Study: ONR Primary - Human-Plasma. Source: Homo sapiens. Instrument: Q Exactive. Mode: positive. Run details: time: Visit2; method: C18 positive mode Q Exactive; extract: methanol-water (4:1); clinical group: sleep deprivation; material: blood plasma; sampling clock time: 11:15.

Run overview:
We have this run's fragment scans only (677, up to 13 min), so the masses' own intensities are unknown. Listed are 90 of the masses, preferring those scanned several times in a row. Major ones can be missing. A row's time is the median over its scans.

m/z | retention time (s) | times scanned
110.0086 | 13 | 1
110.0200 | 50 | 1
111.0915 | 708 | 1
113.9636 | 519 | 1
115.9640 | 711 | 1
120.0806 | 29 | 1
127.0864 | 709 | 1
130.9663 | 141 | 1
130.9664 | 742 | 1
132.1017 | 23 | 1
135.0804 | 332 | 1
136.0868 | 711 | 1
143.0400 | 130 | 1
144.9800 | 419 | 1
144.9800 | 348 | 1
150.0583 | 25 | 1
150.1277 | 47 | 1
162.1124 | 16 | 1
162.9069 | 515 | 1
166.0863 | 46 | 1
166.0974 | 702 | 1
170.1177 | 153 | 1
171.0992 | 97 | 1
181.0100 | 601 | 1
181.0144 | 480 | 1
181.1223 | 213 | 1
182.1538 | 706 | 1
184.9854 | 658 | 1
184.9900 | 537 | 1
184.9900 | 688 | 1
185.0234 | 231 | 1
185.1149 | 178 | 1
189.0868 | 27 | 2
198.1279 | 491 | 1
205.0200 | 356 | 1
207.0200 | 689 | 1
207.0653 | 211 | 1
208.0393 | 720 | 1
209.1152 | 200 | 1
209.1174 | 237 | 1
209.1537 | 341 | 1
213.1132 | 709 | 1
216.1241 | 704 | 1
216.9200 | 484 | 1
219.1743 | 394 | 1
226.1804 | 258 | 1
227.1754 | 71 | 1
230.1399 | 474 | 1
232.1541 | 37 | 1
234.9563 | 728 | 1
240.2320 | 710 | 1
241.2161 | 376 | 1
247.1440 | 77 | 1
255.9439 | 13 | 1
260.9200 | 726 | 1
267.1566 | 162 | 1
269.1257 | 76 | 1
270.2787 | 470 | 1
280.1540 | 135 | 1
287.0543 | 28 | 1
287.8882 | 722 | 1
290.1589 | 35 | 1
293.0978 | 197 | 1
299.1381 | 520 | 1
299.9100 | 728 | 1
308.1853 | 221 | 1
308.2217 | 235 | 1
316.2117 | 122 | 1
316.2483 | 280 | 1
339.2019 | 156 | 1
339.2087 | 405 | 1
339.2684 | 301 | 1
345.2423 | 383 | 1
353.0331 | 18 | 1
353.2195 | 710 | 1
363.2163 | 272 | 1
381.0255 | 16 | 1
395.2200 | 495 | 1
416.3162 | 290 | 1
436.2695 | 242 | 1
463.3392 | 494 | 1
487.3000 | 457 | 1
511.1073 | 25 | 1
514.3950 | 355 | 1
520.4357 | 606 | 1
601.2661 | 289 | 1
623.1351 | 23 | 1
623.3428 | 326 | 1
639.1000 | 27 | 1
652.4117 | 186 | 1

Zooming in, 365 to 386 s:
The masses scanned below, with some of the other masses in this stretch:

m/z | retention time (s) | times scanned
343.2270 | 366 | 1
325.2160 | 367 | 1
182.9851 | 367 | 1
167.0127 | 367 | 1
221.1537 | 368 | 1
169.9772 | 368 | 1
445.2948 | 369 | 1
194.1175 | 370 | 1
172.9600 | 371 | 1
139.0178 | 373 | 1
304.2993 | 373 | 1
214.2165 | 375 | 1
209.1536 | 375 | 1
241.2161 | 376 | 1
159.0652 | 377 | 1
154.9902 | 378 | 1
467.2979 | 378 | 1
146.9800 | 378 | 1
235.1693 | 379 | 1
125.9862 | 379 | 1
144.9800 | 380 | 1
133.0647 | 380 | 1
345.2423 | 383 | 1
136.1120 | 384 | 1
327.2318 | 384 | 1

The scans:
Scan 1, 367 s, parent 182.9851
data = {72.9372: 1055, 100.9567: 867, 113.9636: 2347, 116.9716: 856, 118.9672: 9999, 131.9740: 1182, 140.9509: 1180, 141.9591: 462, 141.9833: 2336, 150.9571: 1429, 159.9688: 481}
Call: Reads as inorganic or metal-containing ion.

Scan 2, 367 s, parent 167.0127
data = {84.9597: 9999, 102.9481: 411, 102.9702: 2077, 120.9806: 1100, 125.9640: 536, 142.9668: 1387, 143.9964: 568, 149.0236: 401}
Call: Reads as inorganic or metal-containing ion.

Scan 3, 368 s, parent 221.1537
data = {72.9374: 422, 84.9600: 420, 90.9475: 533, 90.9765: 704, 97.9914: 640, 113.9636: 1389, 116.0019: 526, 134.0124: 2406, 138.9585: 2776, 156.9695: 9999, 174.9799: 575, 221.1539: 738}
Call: Best ion formula, uncertain: C14H21O2+. This scan alone may not settle the call. Much of the strong signal is not assigned to this ion.

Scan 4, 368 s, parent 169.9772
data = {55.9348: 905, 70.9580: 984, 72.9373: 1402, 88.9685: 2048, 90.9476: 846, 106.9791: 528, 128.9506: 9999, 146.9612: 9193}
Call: Reads as inorganic or metal-containing ion.

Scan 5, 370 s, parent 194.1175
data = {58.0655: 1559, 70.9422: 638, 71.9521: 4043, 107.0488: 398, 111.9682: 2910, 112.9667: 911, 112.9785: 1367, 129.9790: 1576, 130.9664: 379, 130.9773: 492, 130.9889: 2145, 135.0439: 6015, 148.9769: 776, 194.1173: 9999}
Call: Likely formula C11H16NO2 ([M]+, ion C11H16NO2+).

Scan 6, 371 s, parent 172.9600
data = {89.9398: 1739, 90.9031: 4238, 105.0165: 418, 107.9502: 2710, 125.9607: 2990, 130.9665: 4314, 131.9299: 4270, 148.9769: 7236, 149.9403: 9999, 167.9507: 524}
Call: Reads as inorganic or metal-containing ion.

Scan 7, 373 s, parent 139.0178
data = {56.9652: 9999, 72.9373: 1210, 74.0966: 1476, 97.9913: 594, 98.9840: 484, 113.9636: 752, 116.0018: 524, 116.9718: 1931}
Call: Reads as inorganic or metal-containing ion.

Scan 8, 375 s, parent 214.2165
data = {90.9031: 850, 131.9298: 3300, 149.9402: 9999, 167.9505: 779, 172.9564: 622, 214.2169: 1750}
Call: Reads as inorganic or metal-containing ion.

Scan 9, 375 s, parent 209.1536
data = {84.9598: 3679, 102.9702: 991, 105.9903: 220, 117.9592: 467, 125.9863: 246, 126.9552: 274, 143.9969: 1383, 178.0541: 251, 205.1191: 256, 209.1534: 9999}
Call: The ion is C13H21O2+. This scan alone may not settle the call.

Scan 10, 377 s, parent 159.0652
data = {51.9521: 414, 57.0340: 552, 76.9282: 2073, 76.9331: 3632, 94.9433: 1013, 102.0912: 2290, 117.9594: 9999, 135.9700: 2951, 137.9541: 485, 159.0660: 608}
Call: Reads as inorganic or metal-containing ion.

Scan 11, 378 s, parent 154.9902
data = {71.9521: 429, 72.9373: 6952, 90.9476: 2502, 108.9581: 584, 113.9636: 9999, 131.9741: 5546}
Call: Reads as inorganic or metal-containing ion.

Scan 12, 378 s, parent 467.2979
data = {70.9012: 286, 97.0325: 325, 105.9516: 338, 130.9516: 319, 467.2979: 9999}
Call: Best ion formula, uncertain: C24H44NaO7+. This ion alone may not settle the call.

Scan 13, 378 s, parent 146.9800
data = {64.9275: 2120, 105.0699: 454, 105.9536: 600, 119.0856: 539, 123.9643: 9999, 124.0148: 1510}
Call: Reads as inorganic or metal-containing ion. This scan alone may not settle the call.

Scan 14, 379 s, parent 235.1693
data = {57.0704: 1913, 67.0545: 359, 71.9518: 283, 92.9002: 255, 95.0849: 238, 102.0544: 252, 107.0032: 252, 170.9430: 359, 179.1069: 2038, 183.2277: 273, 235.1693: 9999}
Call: Likely 3,5-Ditert-butyl-4-hydroxybenzaldehyde, CC(C)(C)c1cc(C=O)cc(C(C)(C)C)c1O (C15H22O2, [M+H]+).
Peaks:
57.0704: C4H9+
67.0545: C5H7+
95.0849: C7H11+
179.1069: C11H15O2+ (loss of C4H8)
235.1693: precursor
Ranked candidates for C15H22O2 [M+H]+:
3,5-Ditert-butyl-4-hydroxybenzaldehyde, CC(C)(C)c1cc(C=O)cc(C(C)(C)C)c1O 0.84
3,5-Di-tert-butylsalicylaldehyde, CC(C)(C)c1cc(C=O)c(O)c(C(C)(C)C)c1 0.06
other 0.10

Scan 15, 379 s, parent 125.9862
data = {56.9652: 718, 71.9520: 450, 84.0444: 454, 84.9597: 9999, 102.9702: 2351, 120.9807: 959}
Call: Probably not a sample metabolite as such: calcium adduct ion, CaC3H4NO2+.

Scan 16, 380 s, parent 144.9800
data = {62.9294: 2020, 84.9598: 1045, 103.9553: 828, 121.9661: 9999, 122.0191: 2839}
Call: Reads as inorganic or metal-containing ion.

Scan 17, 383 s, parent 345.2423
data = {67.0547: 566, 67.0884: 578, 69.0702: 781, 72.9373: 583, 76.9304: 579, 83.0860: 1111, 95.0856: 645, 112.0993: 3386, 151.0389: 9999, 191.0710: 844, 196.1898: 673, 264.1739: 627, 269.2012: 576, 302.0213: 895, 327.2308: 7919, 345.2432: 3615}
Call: [M+H]+ of C22H32O3; a weak lead is anacardic acid diene, CCCC=CCC=CCCCCCCCc1cccc(O)c1C(=O)O or something close to it.
Peaks:
67.0547: C5H7+
69.0702: C5H9+
83.0860: C6H11+
95.0856: C7H11+
151.0389: C8H7O3+
191.0710: C11H11O3+
327.2308: C22H31O2+ (loss of H2O)
345.2432: precursor
Ranked candidates:
anacardic acid diene, CCCC=CCC=CCCCCCCCc1cccc(O)c1C(=O)O as [M+H]+ 0.47
6-((Z)-14-hydroxypentadec-8-en-1-yl)salicylic acid, CC(O)CCCCC=CCCCCCCCc1cccc(O)c1C(=O)O as [M+H-H2O]+ 0.05
2-hydroxy-6-[(E)-7-hydroxypentadec-8-enyl]benzoic acid, CCCCCCC=CC(O)CCCCCCc1cccc(O)c1C(=O)O as [M+H-H2O]+ 0.03
other 0.45

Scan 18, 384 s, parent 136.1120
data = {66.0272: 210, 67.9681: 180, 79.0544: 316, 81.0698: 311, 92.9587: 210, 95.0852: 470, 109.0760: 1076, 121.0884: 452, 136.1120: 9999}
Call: The ion is C9H14N+.

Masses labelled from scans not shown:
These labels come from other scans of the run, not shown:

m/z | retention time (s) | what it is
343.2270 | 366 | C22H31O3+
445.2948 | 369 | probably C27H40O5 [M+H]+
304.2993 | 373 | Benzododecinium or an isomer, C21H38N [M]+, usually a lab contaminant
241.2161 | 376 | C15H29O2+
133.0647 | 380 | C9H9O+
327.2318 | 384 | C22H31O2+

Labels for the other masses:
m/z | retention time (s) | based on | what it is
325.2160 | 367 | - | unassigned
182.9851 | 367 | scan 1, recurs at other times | probably an inorganic or metal-containing ion (perhaps background, or a peak's tail)
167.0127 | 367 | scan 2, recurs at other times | probably an inorganic or metal-containing ion (perhaps background, or a peak's tail)
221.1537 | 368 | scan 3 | tentatively C14H21O2+ (the spectrum may be mixed)
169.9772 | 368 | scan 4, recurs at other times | probably an inorganic or metal-containing ion (perhaps background, or a peak's tail)
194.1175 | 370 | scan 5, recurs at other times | probably C11H16NO2 [M]+ (perhaps background, or a peak's tail)
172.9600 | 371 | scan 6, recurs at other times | probably an inorganic or metal-containing ion (perhaps background, or a peak's tail)
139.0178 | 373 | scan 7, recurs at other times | probably an inorganic or metal-containing ion (perhaps background, or a peak's tail)
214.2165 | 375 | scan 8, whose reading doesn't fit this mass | unassigned
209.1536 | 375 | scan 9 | probably C13H21O2+
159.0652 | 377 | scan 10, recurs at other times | probably an inorganic or metal-containing ion (perhaps background, or a peak's tail)
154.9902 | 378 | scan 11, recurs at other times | probably an inorganic or metal-containing ion (perhaps background, or a peak's tail)
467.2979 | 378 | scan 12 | tentatively C24H44NaO7+
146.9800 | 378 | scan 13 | probably an inorganic or metal-containing ion
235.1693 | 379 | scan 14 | likely 3,5-Ditert-butyl-4-hydroxybenzaldehyde, C15H22O2 [M+H]+, usually a lab contaminant
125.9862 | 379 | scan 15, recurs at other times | probably a calcium adduct ion (perhaps background, or a peak's tail)
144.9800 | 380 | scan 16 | probably an inorganic or metal-containing ion
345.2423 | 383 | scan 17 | tentatively anacardic acid diene or an isomer, C22H32O3 [M+H]+
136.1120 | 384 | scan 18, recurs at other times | probably C9H14N+ (perhaps background, or a peak's tail)